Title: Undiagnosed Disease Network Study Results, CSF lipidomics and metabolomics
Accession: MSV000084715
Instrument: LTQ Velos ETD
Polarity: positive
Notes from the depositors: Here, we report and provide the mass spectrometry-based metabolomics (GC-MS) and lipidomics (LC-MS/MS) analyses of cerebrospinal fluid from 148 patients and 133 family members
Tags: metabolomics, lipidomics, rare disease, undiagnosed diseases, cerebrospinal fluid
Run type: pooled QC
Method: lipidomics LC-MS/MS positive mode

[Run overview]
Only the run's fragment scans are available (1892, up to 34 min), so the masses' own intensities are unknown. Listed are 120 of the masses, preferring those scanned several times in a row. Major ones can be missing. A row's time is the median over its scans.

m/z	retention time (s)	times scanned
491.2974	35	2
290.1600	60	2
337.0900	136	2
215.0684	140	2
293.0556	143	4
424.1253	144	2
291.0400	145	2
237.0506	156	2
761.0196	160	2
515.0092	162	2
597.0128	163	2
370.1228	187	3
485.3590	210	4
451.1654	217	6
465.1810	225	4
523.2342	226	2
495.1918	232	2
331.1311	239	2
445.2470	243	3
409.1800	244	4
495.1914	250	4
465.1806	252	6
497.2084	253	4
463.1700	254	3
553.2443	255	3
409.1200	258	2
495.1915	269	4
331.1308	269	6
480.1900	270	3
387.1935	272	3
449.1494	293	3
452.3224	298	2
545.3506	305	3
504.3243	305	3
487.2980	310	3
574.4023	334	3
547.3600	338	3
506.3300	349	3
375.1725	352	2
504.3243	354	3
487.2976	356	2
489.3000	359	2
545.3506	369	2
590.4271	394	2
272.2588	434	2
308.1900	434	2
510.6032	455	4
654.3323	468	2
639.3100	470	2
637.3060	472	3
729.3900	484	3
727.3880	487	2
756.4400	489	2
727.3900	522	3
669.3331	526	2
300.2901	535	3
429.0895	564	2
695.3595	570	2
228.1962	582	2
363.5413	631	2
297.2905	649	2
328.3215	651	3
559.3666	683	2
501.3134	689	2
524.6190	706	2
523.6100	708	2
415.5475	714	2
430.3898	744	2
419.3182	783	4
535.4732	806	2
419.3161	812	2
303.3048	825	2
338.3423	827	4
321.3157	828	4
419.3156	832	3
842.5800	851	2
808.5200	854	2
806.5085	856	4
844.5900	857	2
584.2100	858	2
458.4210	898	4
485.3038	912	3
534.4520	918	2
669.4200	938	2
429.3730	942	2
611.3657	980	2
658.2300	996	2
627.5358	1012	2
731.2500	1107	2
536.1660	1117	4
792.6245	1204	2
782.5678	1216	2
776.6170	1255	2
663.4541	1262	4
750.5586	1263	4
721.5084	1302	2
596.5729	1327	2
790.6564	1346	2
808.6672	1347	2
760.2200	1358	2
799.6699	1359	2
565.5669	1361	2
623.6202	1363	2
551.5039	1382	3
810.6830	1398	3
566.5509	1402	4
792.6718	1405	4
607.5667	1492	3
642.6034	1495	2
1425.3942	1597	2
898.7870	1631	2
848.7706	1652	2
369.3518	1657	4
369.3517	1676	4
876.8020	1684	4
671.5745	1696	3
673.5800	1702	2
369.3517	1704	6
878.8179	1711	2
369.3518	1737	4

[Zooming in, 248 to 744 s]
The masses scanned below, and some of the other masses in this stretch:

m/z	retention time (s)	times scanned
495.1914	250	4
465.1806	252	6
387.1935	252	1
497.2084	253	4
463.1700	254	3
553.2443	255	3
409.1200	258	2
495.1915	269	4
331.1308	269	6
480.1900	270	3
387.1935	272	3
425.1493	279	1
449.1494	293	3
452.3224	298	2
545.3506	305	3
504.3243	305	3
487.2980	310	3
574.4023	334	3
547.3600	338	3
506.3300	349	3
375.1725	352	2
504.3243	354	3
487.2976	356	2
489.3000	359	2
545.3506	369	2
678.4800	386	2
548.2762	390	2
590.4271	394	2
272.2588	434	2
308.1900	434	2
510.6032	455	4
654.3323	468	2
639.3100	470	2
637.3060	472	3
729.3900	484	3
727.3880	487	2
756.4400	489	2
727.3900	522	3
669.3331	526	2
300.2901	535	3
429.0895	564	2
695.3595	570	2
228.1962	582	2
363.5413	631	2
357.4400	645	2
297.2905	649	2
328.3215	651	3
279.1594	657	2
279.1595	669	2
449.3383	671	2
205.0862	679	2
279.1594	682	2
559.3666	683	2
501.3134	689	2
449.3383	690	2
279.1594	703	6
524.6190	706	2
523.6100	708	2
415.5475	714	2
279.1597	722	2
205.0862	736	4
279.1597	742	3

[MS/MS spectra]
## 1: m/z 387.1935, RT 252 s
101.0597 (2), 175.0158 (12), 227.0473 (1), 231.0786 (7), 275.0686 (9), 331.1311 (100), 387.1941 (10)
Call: Ranked ion formulas (unconfirmed): C19H32O6P+, score 0.58; C24H28NaO3+, score 0.09. If C19H32O6P+: fragments: 331.1311 C15H24O6P+, 275.0686 C11H16O6P+, 231.0786 C10H16O4P+, 175.0158 C6H8O4P+. Precursor loses C4H8 to 331.1311.

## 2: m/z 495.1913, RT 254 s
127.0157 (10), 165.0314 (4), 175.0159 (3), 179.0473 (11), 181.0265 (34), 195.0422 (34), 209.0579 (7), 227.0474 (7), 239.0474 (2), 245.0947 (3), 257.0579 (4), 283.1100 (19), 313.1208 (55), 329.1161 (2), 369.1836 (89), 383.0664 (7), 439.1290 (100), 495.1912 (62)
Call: Ranked ion formulas (unconfirmed): C21H37O9P2+, score 0.83. If right, neutral C21H36O9P2, [M+H]+. If C21H37O9P2+: peaks explained: 439.1290 C17H29O9P2+, 383.0664 C13H21O9P2+, 369.1836 C19H30O5P+, 313.1208 C15H22O5P+, 283.1100 C14H20O4P+, 227.0474 C10H12O4P+, 209.0579 C7H14O5P+, 195.0422 C6H12O5P+, 181.0265 C5H10O5P+, 179.0473 C6H12O4P+, 165.0314 C5H10O4P+, 127.0157 C2H8O4P+. Precursor loses C4H8 to 439.1290.

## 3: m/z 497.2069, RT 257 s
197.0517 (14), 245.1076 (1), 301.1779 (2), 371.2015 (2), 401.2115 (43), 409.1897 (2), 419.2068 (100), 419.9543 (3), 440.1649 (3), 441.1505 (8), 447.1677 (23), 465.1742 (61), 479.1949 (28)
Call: Best ion formula, uncertain: C25H30ClN6O3+. A better scan would help confirm this.

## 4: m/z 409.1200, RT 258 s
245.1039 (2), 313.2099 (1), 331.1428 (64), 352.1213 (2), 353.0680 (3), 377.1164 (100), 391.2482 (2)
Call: Likely metal adduct ion. A better scan would help confirm this.

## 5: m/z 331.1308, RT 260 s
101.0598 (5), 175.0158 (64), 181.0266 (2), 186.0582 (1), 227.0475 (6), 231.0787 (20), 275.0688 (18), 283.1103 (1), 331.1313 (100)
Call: Best ion formula, uncertain: C15H24O6P+.
Possible structures for C15H23O6P [M+H]+ (probability): CCCCOP(=O)(OCC1(CO)COC1)Oc1ccccc1 (in silico) 0.15 | other 0.85
Assigned peaks: 101.0598 C5H9O2+ | 175.0158 C6H8O4P+ | 227.0475 C10H12O4P+ | 231.0787 C10H16O4P+ | 275.0688 C11H16O6P+ (C4H8 lost) | 331.1313 C15H24O6P+ (precursor)

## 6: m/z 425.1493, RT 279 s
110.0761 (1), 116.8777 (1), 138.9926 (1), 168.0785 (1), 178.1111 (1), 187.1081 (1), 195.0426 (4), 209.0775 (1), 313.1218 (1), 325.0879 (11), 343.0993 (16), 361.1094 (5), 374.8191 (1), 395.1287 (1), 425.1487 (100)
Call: Ranked ion formulas (unconfirmed): C18H25N4O6S+, score 0.37.

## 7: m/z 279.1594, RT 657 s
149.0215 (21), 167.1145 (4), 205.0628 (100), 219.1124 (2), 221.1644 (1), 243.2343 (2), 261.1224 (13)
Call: Best ion formula, uncertain: C16H23O4+. Much of the strong signal is not assigned to this ion.

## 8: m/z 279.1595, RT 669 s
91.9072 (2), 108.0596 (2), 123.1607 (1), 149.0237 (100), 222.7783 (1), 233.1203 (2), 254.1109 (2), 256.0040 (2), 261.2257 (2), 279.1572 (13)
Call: C16H23O4+; most likely C16H22O4 as [M+H]+. No structure assigned.
Possible structures for C16H22O4 [M+H]+ (probability): Dibutyl phthalate, CCCCOC(=O)c1ccccc1C(=O)OCCCC 0.35 | Diisobutyl phthalate, CC(C)COC(=O)c1ccccc1C(=O)OCC(C)C 0.07 | Octyl hydrogen phthalate, CCCCCCCCOC(=O)c1ccccc1C(=O)O 0.06 | 2-Methyl butyl propyl phthalate, CCCOC(=O)c1ccccc1C(=O)OCC(C)CC 0.03 | other 0.49
Assigned peaks: 149.0237 C8H5O3+ | 279.1572 C16H23O4+ (precursor)

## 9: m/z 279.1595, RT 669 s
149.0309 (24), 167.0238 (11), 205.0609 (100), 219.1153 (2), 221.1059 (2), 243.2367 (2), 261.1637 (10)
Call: The ion is C16H23O4+. A better scan would help confirm this. Much of the strong signal is not assigned to this ion.

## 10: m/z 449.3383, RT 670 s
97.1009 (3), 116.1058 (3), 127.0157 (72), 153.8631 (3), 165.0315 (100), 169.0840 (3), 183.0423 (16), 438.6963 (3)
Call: Best ion formula, uncertain: C26H45N2O4+. A better scan would help confirm this. Much of the strong signal is not assigned to this ion.

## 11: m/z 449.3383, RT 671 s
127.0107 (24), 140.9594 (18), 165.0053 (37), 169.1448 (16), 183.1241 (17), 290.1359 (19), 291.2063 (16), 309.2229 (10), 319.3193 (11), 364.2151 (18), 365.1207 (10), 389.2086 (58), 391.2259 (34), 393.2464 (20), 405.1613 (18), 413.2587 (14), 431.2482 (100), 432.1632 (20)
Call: Best ion formula, uncertain: C26H45N2O4+. A better scan would help confirm this.

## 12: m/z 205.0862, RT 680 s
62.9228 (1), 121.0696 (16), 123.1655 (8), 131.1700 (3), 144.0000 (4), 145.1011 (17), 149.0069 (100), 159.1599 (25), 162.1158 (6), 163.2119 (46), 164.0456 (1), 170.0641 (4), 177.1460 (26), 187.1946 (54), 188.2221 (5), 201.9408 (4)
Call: Best ion formula, uncertain: C12H13O3+. A better scan would help confirm this. Much of the strong signal is not assigned to this ion.

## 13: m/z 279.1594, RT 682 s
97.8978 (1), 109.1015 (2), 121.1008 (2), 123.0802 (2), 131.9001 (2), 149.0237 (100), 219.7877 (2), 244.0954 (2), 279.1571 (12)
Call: [M+H]+ of C16H22O4; a weak lead is Dibutyl phthalate, CCCCOC(=O)c1ccccc1C(=O)OCCCC or something close to it. Likely class: Benzene and substituted derivatives.
Assigned peaks: 149.0237 C8H5O3+ | 279.1571 C16H23O4+ (precursor)

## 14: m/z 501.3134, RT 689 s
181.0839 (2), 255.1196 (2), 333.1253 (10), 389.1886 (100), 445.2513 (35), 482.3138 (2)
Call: C30H46O4P+; most likely C30H45O4P as [M+H]+. No structure assigned.
Possible structures for C30H45O4P [M+H]+ (probability): CC1c2cc(C(C)(C)C)cc(C(C)(C)C)c2OP(=O)(O)Oc2c1cc(C(C)(C)C)cc2C(C)(C)C 0.22 | Cc1c(C(C)(C)C)cc(C(C)(C)C)c2c1-c1c(C)c(C(C)(C)C)cc(C(C)(C)C)c1OP(=O)(O)O2 0.06 | CC(C)(C)c1cc2c(c(C(C)(C)C)c1)OP(=O)(O)Oc1c(cc(C(C)(C)C)cc1C(C)(C)C)CC2 0.04 | other 0.68
Assigned peaks: 333.1253 C18H22O4P+ | 389.1886 C22H30O4P+ | 445.2513 C26H38O4P+ (C4H8 lost)

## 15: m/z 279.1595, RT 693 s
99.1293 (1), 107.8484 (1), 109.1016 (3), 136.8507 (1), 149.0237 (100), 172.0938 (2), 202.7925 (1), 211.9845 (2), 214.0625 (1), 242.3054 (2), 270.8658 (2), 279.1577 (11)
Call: [M+H]+ of C16H22O4; a weak lead is Dibutyl phthalate, CCCCOC(=O)c1ccccc1C(=O)OCCCC or something close to it. Likely class: Benzene and substituted derivatives.
Assigned peaks: 149.0237 C8H5O3+ | 279.1577 C16H23O4+ (precursor)

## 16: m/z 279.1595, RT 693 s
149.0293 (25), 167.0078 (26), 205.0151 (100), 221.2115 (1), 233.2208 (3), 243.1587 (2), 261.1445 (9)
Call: The ion is C16H23O4+. A better scan would help confirm this. Much of the strong signal is not assigned to this ion.

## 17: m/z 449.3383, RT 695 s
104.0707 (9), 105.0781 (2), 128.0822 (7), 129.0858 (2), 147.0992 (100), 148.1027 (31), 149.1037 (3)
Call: Best ion formula, uncertain: C26H45N2O4+. A better scan would help confirm this. Much of the strong signal is not assigned to this ion.

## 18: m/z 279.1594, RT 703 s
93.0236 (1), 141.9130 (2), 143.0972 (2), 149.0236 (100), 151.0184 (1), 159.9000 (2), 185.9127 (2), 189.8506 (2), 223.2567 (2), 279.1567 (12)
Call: C16H23O4+; most likely C16H22O4 as [M+H]+. No structure assigned.
Assigned peaks: 149.0236 C8H5O3+ | 279.1567 C16H23O4+ (precursor)

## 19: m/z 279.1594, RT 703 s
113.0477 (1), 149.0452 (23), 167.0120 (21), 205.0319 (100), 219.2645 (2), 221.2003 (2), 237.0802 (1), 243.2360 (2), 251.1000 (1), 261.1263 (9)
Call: The ion is C16H23O4+. A better scan would help confirm this. Much of the strong signal is not assigned to this ion.

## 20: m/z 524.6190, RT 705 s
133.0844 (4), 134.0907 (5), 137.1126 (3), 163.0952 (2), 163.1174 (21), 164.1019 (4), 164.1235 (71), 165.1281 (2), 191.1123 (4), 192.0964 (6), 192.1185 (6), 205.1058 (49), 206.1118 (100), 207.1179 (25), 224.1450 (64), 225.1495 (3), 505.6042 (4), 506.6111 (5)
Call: Likely inorganic or metal-containing ion. A better scan would help confirm this.

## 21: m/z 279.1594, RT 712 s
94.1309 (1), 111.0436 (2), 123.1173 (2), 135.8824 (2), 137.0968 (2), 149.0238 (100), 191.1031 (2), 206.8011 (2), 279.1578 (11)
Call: [M+H]+ of C16H22O4; a weak lead is Dibutyl phthalate, CCCCOC(=O)c1ccccc1C(=O)OCCCC or something close to it.
Assigned peaks: 149.0238 C8H5O3+ | 279.1578 C16H23O4+ (precursor)

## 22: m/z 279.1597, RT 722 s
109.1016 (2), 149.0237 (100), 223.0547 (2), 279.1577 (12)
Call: C16H23O4+; most likely C16H22O4 as [M+H]+. No structure assigned.
Possible structures for C16H22O4 [M+H]+ (probability): Dibutyl phthalate, CCCCOC(=O)c1ccccc1C(=O)OCCCC 0.30 | Octyl hydrogen phthalate, CCCCCCCCOC(=O)c1ccccc1C(=O)O 0.06 | Diisobutyl phthalate, CC(C)COC(=O)c1ccccc1C(=O)OCC(C)C 0.06 | other 0.58
Assigned peaks: 149.0237 C8H5O3+ | 279.1577 C16H23O4+ (precursor)

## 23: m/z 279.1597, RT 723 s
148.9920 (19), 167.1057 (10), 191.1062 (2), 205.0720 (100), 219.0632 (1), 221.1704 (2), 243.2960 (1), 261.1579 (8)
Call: The ion is C16H23O4+. A better scan would help confirm this. Much of the strong signal is not assigned to this ion.

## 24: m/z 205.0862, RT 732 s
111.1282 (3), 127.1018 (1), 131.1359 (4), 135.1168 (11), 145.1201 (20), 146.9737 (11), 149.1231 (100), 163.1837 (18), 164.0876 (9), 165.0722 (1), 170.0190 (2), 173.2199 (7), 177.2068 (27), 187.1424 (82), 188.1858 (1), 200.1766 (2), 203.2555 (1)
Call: Best ion formula, uncertain: C12H13O3+. A better scan would help confirm this. Much of the strong signal is not assigned to this ion.

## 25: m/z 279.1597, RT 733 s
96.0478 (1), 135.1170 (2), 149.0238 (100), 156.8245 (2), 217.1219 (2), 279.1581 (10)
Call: [M+H]+ of C16H22O4; a weak lead is Dibutyl phthalate, CCCCOC(=O)c1ccccc1C(=O)OCCCC or something close to it.
Possible structures for C16H22O4 [M+H]+ (probability): Dibutyl phthalate, CCCCOC(=O)c1ccccc1C(=O)OCCCC 0.36 | Octyl hydrogen phthalate, CCCCCCCCOC(=O)c1ccccc1C(=O)O 0.06 | Diisobutyl phthalate, CC(C)COC(=O)c1ccccc1C(=O)OCC(C)C 0.05 | other 0.53
Assigned peaks: 149.0238 C8H5O3+ | 279.1581 C16H23O4+ (precursor)

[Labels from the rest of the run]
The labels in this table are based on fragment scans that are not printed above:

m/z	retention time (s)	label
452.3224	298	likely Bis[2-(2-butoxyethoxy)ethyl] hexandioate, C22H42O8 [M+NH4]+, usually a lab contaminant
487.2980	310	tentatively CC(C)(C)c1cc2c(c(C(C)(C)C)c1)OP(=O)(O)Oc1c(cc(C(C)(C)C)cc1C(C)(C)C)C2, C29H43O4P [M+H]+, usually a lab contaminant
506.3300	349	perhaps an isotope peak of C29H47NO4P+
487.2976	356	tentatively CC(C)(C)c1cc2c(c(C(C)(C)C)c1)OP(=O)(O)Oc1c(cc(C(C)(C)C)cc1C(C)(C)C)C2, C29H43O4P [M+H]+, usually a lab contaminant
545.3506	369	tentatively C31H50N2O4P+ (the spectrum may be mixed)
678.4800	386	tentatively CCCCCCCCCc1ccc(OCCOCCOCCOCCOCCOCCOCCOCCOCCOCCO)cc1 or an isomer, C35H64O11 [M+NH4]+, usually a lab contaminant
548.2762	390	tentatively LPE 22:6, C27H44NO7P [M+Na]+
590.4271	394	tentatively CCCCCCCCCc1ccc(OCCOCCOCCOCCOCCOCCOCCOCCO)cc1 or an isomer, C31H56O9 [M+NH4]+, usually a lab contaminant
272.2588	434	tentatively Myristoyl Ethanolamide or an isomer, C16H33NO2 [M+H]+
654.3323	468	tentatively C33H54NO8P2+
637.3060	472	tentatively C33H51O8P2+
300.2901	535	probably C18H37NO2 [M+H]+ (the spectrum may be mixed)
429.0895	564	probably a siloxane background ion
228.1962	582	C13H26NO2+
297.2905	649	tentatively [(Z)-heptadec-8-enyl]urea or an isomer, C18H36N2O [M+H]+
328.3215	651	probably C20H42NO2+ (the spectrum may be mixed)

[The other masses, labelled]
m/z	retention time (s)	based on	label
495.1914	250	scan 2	unknown
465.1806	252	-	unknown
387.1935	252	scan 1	unknown
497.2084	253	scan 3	tentatively C25H30ClN6O3+
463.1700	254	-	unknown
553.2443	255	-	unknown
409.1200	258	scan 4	probably a metal adduct ion
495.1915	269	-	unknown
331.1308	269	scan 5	tentatively C15H24O6P+
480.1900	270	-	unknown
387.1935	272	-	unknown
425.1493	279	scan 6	unknown
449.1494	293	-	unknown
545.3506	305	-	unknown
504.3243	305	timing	probably [M+NH4]+ of the molecule that gives 487.2980 (C29H43O4P), usually a lab contaminant
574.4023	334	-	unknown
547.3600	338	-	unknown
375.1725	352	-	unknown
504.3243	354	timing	probably [M+NH4]+ of the molecule that gives 487.2976 (C29H43O4P), usually a lab contaminant
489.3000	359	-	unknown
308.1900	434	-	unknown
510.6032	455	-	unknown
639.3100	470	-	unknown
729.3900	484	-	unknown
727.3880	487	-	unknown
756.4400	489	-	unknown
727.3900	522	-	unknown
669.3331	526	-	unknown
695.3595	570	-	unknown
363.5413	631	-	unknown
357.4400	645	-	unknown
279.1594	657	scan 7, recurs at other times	tentatively C16H23O4+ (the spectrum may be mixed) (perhaps background, or a peak's tail)
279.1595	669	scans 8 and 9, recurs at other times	probably C16H22O4 [M+H]+ (perhaps background, or a peak's tail)
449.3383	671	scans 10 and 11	tentatively C26H45N2O4+ (the spectrum may be mixed)
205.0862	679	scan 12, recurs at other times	tentatively C12H13O3+ (the spectrum may be mixed) (perhaps background, or a peak's tail)
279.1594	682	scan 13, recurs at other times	tentatively Dibutyl phthalate or an isomer, C16H22O4 [M+H]+, usually a lab contaminant (perhaps background, or a peak's tail)
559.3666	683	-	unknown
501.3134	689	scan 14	probably C30H45O4P [M+H]+
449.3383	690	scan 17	tentatively C26H45N2O4+ (the spectrum may be mixed)
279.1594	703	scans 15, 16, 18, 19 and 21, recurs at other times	tentatively Dibutyl phthalate or an isomer, C16H22O4 [M+H]+, usually a lab contaminant (perhaps background, or a peak's tail)
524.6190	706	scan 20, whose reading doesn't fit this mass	unknown
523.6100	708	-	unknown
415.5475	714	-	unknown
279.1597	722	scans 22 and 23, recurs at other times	probably C16H22O4 [M+H]+ (perhaps background, or a peak's tail)
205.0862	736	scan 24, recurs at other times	tentatively C12H13O3+ (the spectrum may be mixed) (perhaps background, or a peak's tail)
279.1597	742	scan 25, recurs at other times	tentatively Dibutyl phthalate or an isomer, C16H22O4 [M+H]+, usually a lab contaminant (perhaps background, or a peak's tail)

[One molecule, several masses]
- At 310 s, 2 masses probably come from one molecule, tentatively CC(C)(C)c1cc2c(c(C(C)(C)C)c1)OP(=O)(O)Oc1c(cc(C(C)(C)C)cc1C(C)(C)C)C2 (C29H43O4P), usually a lab contaminant: 487.2980 [M+H]+ and 504.3243 [M+NH4]+.
- At 356 s, 2 masses probably come from one molecule, tentatively CC(C)(C)c1cc2c(c(C(C)(C)C)c1)OP(=O)(O)Oc1c(cc(C(C)(C)C)cc1C(C)(C)C)C2 (C29H43O4P), usually a lab contaminant: 487.2976 [M+H]+ and 504.3243 [M+NH4]+.